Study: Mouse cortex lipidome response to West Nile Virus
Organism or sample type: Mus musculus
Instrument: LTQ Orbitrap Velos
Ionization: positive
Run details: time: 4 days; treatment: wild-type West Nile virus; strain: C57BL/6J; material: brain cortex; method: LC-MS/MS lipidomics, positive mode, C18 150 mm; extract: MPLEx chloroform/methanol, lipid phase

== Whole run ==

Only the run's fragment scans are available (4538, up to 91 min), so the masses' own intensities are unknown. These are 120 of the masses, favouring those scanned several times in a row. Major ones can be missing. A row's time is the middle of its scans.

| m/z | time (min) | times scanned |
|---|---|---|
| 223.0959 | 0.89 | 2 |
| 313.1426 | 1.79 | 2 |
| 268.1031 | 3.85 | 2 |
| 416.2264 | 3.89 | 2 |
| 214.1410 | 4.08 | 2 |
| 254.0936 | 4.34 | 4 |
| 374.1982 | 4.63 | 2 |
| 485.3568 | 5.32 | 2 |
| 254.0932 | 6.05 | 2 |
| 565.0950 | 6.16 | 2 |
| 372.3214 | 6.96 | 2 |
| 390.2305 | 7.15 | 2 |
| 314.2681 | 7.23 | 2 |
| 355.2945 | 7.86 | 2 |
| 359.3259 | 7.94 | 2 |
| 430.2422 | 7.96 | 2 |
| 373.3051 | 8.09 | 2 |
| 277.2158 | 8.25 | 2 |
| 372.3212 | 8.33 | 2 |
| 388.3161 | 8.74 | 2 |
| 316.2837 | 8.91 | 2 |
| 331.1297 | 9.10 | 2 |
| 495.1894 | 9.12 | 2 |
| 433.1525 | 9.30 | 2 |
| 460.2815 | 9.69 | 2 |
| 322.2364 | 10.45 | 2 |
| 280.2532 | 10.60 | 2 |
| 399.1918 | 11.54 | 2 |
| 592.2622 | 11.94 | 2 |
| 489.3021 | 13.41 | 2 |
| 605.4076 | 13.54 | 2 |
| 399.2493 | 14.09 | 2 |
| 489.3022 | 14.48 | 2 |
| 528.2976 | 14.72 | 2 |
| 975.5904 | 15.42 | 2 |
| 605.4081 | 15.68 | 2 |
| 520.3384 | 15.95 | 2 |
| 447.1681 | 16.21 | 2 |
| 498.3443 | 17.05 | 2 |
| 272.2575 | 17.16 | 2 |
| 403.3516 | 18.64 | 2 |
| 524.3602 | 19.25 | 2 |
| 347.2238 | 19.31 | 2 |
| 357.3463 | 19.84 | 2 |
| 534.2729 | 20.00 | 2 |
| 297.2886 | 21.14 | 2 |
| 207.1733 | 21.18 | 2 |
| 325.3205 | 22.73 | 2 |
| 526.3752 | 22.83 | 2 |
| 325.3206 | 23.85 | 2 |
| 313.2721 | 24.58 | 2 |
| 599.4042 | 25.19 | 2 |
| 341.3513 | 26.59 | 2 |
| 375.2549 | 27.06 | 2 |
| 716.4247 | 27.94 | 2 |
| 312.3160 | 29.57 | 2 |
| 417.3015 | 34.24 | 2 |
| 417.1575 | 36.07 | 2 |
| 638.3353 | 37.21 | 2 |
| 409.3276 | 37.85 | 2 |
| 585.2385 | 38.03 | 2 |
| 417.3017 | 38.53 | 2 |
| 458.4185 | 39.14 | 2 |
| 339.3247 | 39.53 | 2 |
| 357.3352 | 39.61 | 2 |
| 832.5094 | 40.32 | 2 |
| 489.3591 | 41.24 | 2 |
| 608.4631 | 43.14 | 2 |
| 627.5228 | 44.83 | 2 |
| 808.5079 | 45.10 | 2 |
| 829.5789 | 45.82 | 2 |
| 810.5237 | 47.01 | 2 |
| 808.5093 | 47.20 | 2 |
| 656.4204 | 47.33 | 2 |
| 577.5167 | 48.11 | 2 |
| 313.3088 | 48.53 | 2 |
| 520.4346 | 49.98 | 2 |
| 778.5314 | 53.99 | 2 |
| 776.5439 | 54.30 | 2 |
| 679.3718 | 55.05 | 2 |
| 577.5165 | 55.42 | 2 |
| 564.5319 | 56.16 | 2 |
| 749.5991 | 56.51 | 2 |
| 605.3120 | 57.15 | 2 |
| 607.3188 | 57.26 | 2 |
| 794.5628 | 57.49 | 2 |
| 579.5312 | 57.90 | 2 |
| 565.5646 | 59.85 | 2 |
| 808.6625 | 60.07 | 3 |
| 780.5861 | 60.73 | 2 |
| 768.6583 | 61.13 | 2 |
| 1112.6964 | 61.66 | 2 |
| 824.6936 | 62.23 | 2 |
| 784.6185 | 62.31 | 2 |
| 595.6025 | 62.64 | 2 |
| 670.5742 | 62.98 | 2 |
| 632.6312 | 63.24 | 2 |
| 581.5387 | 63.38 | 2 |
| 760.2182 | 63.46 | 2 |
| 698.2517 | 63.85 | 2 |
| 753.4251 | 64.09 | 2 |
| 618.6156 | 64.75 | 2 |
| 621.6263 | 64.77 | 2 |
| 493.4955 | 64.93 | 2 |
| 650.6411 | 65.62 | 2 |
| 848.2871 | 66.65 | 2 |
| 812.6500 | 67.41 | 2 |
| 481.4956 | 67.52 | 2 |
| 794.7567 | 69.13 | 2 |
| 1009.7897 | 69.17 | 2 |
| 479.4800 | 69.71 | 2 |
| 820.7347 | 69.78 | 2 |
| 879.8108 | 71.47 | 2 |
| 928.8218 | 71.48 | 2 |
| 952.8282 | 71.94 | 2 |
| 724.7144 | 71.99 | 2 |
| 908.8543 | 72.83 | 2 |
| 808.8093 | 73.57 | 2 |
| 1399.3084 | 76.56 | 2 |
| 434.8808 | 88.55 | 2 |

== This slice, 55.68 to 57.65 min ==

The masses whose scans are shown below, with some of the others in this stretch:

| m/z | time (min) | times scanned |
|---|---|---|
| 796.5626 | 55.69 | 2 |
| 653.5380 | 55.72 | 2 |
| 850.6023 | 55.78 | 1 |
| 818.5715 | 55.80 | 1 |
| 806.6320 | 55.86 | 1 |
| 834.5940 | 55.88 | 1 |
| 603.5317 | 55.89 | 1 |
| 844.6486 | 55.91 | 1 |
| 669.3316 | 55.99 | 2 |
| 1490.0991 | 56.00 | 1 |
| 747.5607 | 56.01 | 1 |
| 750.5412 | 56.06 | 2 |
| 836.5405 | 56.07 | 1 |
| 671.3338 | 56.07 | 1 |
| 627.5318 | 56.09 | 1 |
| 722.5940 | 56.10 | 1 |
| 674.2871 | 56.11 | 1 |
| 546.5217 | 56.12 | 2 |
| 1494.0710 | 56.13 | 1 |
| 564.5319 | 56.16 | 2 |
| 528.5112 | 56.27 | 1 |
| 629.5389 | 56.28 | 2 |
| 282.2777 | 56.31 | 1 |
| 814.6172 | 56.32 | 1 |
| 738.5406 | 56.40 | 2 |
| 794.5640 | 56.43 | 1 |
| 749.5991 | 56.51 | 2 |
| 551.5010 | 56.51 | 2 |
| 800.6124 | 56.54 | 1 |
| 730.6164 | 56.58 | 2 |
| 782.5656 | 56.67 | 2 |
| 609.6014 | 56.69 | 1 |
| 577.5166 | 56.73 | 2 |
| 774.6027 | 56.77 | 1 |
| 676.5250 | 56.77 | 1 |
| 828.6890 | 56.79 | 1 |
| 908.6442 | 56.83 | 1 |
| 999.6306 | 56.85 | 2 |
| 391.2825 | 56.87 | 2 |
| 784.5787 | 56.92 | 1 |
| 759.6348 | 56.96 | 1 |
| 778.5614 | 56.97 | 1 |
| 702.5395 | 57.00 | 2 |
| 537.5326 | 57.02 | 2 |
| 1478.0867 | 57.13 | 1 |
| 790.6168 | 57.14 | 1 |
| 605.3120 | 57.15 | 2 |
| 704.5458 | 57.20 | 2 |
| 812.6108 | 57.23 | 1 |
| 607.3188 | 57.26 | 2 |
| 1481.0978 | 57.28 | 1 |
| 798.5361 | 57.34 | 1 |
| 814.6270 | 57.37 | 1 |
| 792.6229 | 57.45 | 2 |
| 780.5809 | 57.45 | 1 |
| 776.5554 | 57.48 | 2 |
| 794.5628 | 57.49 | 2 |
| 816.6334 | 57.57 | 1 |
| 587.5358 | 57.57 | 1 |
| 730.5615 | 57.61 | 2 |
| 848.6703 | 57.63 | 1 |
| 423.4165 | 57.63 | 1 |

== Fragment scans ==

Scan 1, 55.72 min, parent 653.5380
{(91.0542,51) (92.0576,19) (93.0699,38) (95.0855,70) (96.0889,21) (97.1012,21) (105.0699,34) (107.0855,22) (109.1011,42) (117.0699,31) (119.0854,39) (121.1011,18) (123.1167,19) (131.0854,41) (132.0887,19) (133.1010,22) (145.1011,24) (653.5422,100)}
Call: Fragments with one fitting formula: 145.1011 C11H13+, 133.1010 C10H13+, 131.0854 C10H11+, 123.1167 C9H15+, 121.1011 C9H13+, 119.0854 C9H11+, 117.0699 C9H9+, 109.1011 C8H13+, 107.0855 C8H11+, 105.0699 C8H9+, 97.1012 C7H13+, 95.0855 C7H11+, 93.0699 C7H9+, 91.0542 C7H7+. Possible markers: 91.0542 (benzyl or tropylium). No formula scored well. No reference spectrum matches.

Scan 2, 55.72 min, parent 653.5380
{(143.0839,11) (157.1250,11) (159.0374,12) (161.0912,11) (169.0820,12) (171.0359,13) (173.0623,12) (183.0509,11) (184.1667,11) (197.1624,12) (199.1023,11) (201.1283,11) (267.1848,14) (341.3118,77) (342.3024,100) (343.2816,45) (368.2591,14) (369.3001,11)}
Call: Best ion formula, uncertain: C43H71O4+. The selected precursor is its M+2 isotope peak.

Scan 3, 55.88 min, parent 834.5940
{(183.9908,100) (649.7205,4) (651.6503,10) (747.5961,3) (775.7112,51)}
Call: Probably PC 38:3, C46H86NO8P, as [M+Na]+. This ion alone may not settle the call. Confidence 0.74.
Peak assignments:
- m/z 183.9908 C7H5O4P+•

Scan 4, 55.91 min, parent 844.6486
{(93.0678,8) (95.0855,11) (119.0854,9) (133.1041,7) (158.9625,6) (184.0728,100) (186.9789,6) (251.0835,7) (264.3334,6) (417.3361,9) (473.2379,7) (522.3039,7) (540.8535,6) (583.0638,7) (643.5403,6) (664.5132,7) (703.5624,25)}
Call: Fragments with one fitting formula: 119.0854 C9H11+, 95.0855 C7H11+. No formula scored well. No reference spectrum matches.

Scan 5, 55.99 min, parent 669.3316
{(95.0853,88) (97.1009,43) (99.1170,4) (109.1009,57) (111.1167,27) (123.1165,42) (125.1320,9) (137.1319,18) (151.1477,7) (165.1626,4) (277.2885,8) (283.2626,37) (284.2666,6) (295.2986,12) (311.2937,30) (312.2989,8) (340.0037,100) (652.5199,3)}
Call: Fragments with one fitting formula: 151.1477 C11H19+, 137.1319 C10H17+, 125.1320 C9H17+, 123.1165 C9H15+, 111.1167 C8H15+, 109.1009 C8H13+, 97.1009 C7H13+, 95.0853 C7H11+. No formula scored well. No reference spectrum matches.

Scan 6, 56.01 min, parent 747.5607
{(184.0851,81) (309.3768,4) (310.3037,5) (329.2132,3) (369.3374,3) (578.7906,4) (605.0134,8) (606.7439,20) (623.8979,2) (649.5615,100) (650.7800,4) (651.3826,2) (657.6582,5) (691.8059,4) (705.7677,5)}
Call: Best ion formula, uncertain: C40H80N2O8P+.

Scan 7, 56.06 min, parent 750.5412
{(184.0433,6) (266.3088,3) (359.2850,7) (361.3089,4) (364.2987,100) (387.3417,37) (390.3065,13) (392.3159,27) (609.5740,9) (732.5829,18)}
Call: Ion formula C43H77NO7P+; adduct and structure open. This scan alone may not settle the call. Confidence 0.90.
Peak assignments:
- m/z 361.3089 C24H41O2+
- m/z 364.2987 C26H38N+
- m/z 392.3159 C24H42NO3+

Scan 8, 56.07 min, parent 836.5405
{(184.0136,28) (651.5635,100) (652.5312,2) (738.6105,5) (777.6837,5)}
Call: Best ion formula, uncertain: C46H79NO10P+. This scan alone may not settle the call. Confidence 0.77.

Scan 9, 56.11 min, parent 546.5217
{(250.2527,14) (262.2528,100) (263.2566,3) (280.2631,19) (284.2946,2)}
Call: A weak lead: Cer 36:2;O2, C36H69NO3, [M+H-H2O]+. Confidence 0.63.
Peak assignments:
- m/z 250.2527 C17H32N+
- m/z 262.2528 C18H32N+
- m/z 280.2631 C18H34NO+

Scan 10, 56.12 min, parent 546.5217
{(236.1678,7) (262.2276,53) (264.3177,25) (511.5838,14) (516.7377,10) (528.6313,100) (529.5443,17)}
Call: Ion formula C36H68NO2+; adduct and structure open. This scan alone may not settle the call. Some main peaks are unassigned, so the spectrum may be mixed.

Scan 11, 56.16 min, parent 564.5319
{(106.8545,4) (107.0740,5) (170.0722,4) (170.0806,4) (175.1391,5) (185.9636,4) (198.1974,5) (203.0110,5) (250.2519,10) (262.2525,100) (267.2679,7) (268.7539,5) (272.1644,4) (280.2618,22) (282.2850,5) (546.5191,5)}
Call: Comes out with scan 9, and the two masses fit one molecule, C36H69NO3, as [M+H-H2O]+ there and [M+H]+ here. A weak lead: Cer 36:2;O2, C36H69NO3, [M+H]+. Confidence 0.63.
Peak assignments:
- m/z 250.2519 C17H32N+
- m/z 262.2525 C18H32N+
- m/z 267.2679 C18H35O+
- m/z 280.2618 C18H34NO+

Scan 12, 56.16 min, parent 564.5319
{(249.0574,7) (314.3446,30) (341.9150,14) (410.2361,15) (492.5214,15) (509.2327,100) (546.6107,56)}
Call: Comes out with scan 9, and the two masses fit one molecule, C36H69NO3, as [M+H-H2O]+ there and [M+H]+ here. That would make the ion C36H70NO3+.

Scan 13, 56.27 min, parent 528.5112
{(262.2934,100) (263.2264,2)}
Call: Best ion formula, uncertain: C36H66NO+. This ion alone may not settle the call. Some main peaks are unassigned, so the spectrum may be mixed.

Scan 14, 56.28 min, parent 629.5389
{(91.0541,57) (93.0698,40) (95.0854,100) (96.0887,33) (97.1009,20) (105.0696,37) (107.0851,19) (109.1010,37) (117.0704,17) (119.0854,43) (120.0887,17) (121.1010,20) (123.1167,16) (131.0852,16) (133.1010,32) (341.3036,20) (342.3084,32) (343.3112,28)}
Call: Fragments with one fitting formula: 133.1010 C10H13+, 131.0852 C10H11+, 123.1167 C9H15+, 121.1010 C9H13+, 119.0854 C9H11+, 117.0704 C9H9+, 109.1010 C8H13+, 107.0851 C8H11+, 105.0696 C8H9+, 97.1009 C7H13+, 95.0854 C7H11+, 93.0698 C7H9+, 91.0541 C7H7+. Possible markers: 91.0541 (benzyl or tropylium). No formula scored well. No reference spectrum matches.

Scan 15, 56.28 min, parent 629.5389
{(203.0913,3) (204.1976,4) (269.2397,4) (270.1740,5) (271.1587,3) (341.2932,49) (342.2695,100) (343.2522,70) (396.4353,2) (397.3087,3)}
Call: Best ion formula, uncertain: C41H71O4+. The selected precursor is its M+2 isotope peak.

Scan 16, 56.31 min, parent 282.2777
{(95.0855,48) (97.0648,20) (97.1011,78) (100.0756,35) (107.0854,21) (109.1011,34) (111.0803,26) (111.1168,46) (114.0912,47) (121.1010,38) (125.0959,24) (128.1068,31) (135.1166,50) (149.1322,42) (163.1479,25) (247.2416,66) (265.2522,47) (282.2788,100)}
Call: A weak lead: FA 18:1 amide, C18H35NO, [M+H]+. Confidence 0.51.
Peak assignments:
- m/z 95.0855 C7H11+
- m/z 97.0648 C6H9O+
- m/z 97.1011 C7H13+
- m/z 100.0756 C5H10NO+
- m/z 107.0854 C8H11+
- m/z 109.1011 C8H13+
- m/z 111.0803 C7H11O+
- m/z 111.1168 C8H15+
- m/z 114.0912 C6H12NO+
- m/z 121.1010 C9H13+
- m/z 125.0959 C8H13O+
- m/z 128.1068 C7H14NO+
- m/z 135.1166 C10H15+
- m/z 149.1322 C11H17+
- m/z 247.2416 C18H31+ loss of H2O + NH3
- m/z 265.2522 C18H33O+ loss of NH3
- m/z 282.2788 C18H36NO+ (precursor)

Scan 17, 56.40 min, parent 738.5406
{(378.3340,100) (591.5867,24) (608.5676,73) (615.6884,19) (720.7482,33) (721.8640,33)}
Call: Ion formula C42H77NO7P+; adduct and structure open. This scan alone may not settle the call.

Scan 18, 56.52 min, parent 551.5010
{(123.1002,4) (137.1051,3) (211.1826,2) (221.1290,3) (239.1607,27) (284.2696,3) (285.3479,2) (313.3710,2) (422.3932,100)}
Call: Best ion formula, uncertain: C35H67O4+. This scan alone may not settle the call.

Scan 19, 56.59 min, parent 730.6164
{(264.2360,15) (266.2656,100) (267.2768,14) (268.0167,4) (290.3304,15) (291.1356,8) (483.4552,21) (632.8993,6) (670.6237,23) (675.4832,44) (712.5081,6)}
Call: Ion formula C42H84NO8+; adduct and structure open. This scan alone may not settle the call.

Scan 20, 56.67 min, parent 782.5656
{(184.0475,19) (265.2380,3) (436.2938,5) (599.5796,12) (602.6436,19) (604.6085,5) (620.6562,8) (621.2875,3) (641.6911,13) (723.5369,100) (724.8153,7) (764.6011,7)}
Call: Best ion formula, uncertain: C44H81NO8P+.

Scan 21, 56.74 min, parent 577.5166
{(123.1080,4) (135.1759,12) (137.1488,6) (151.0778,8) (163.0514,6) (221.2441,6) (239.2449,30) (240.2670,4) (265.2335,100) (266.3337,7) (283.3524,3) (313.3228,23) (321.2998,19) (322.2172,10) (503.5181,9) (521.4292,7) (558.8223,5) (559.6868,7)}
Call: Ion formula C37H69O4+; adduct and structure open. This scan alone may not settle the call.

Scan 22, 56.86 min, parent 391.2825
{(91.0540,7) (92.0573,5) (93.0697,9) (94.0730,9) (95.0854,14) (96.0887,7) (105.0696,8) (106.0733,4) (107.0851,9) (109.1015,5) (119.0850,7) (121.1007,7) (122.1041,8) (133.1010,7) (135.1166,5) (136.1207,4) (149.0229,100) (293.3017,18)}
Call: C24H39O4+; most likely C24H38O4 as [M+H]+. No structure assigned. Confidence 0.74. Class: Benzene and substituted derivatives.
Peak assignments:
- m/z 91.0540 C7H7+
- m/z 93.0697 C7H9+
- m/z 95.0854 C7H11+
- m/z 105.0696 C8H9+
- m/z 107.0851 C8H11+
- m/z 109.1015 C8H13+
- m/z 119.0850 C9H11+
- m/z 121.1007 C9H13+
- m/z 133.1010 C10H13+
- m/z 135.1166 C10H15+
- m/z 149.0229 C8H5O3+

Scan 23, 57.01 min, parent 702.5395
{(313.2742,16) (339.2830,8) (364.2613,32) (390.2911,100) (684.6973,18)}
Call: Ion formula C39H77NO7P+; adduct and structure open. This scan alone may not settle the call.

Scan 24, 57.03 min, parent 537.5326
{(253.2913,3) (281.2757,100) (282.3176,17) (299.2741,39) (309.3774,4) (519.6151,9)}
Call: Ion formula C34H69N2O2+; adduct and structure open. This scan alone may not settle the call. Some main peaks are unassigned, so the spectrum may be mixed.

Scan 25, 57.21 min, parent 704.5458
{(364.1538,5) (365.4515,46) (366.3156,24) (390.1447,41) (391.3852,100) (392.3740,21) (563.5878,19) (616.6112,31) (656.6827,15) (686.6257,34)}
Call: Best ion formula, uncertain: C39H77NO7P+. The selected precursor is its M+2 isotope peak.

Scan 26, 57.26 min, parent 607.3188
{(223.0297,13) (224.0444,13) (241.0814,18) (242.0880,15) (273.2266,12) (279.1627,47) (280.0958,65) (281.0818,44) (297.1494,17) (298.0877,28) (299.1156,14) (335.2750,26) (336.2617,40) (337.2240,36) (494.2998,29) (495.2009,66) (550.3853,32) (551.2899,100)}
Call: Best ion formula, uncertain: C33H51O6P2+. The selected precursor is its M+2 isotope peak.

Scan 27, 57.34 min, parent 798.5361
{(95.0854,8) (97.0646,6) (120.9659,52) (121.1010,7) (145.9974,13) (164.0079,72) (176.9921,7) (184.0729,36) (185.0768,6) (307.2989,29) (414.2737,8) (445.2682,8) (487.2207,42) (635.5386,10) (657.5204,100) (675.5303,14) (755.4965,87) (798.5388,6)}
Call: Ion formula C45H78NNaO7P+; adduct and structure open. Confidence 0.92. Class: Glycerophospholipids.
Peak assignments:
- m/z 95.0854 C7H11+
- m/z 97.0646 C6H9O+
- m/z 121.1010 C9H13+
- m/z 145.9974 C2H6NNaO3P+
- m/z 164.0079 C2H8NNaO4P+
- m/z 176.9921 C3H7NaO5P+
- m/z 307.2989 C21H39O+
- m/z 414.2737 C20H42NNaO4P+
- m/z 445.2682 C21H43NaO6P+
- m/z 487.2207 C25H37NaO6P+
- m/z 657.5204 C43H70NaO3+
- m/z 755.4965 C43H73NaO7P+ loss of C2H5N
- m/z 798.5388 C45H78NNaO7P+ (precursor)

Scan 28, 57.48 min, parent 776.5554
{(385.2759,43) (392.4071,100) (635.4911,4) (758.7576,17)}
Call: C45H79NO7P+; most likely C45H78NO7P as [M+H]+. No structure assigned. Some main peaks are unassigned, so the spectrum may be mixed.

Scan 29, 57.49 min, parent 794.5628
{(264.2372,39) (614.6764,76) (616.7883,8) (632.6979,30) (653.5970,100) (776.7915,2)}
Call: Best ion formula, uncertain: C45H81NO8P+. This scan alone may not settle the call.

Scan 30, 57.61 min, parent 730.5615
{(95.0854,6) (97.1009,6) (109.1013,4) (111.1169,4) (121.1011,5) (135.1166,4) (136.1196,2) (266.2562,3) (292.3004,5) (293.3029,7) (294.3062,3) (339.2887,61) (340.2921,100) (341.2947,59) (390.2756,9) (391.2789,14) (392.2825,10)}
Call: Fragments with one fitting formula: 97.1009 C7H13+, 95.0854 C7H11+. No formula scored well. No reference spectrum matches.

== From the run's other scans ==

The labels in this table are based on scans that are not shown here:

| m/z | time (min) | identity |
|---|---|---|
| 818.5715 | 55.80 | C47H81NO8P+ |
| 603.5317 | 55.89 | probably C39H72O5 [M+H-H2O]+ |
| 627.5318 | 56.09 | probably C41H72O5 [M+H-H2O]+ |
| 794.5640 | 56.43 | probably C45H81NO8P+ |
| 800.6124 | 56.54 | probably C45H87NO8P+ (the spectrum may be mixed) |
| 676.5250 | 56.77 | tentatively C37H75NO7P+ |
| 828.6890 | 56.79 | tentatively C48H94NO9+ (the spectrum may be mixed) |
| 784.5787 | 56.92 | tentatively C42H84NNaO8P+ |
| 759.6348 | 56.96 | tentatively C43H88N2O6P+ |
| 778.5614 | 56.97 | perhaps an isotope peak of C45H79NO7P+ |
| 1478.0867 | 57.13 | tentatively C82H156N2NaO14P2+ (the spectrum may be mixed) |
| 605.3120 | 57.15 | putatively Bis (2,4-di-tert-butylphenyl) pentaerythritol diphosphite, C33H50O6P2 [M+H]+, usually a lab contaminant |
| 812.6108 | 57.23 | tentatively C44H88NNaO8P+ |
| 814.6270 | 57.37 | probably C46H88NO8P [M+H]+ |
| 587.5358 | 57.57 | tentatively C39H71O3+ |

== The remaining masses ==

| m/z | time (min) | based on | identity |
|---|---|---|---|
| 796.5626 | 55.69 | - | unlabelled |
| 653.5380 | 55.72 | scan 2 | perhaps an isotope peak of C43H71O4+ |
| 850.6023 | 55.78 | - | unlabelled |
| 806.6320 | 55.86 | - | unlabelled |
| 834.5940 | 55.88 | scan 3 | likely PC 38:3, C46H86NO8P [M+Na]+ |
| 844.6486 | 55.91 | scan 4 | unlabelled |
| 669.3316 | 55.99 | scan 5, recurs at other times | unlabelled (perhaps background, or a peak's tail) |
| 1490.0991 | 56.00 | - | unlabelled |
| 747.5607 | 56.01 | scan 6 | tentatively C40H80N2O8P+ |
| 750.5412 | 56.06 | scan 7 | probably C43H77NO7P+ |
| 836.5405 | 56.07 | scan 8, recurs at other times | tentatively C46H79NO10P+ (perhaps background, or a peak's tail) |
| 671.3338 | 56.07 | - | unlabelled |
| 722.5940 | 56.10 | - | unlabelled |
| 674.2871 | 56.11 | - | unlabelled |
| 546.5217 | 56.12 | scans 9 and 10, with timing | probably [M+H-H2O]+ of the molecule that gives 564.5319 (tentatively Cer 36:2;O2) |
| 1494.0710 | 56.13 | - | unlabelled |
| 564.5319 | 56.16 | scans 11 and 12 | tentatively Cer 36:2;O2, C36H69NO3 [M+H]+ |
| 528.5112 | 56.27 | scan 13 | tentatively C36H66NO+ (the spectrum may be mixed) |
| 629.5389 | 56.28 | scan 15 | perhaps an isotope peak of C41H71O4+ |
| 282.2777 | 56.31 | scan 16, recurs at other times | tentatively FA 18:1 amide, C18H35NO [M+H]+, usually a lab contaminant (perhaps background, or a peak's tail) |
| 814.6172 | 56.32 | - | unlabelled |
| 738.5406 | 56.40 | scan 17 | probably C42H77NO7P+ |
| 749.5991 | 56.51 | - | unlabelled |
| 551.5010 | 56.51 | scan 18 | tentatively C35H67O4+ |
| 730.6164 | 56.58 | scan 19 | probably C42H84NO8+ |
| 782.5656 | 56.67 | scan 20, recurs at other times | tentatively C44H81NO8P+ (perhaps background, or a peak's tail) |
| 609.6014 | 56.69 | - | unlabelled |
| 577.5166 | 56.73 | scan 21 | probably C37H69O4+ |
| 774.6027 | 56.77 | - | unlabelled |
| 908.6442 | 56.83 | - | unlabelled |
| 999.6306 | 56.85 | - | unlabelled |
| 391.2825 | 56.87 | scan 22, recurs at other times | probably C24H38O4 [M+H]+ (perhaps background, or a peak's tail) |
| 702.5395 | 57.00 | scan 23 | probably C39H77NO7P+ |
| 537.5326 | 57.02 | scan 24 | probably C34H69N2O2+ (the spectrum may be mixed) |
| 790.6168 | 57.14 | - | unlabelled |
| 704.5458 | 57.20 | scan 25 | perhaps an isotope peak of C39H77NO7P+ |
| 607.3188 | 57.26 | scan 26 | perhaps an isotope peak of C33H51O6P2+ |
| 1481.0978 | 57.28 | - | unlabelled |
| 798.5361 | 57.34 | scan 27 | C45H78NNaO7P+ |
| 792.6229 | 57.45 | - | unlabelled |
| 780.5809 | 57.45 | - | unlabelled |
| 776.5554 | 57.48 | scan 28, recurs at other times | probably C45H78NO7P [M+H]+ (the spectrum may be mixed) (perhaps background, or a peak's tail) |
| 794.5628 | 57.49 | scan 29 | tentatively C45H81NO8P+ |
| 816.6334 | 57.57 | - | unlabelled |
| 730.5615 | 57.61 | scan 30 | unlabelled |
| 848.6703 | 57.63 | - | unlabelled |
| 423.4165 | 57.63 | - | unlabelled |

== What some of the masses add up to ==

- At 56.16 min, 2 masses probably come from one molecule, tentatively Cer 36:2;O2 (C36H69NO3): 564.5319 [M+H]+ and 546.5217 [M+H-H2O]+.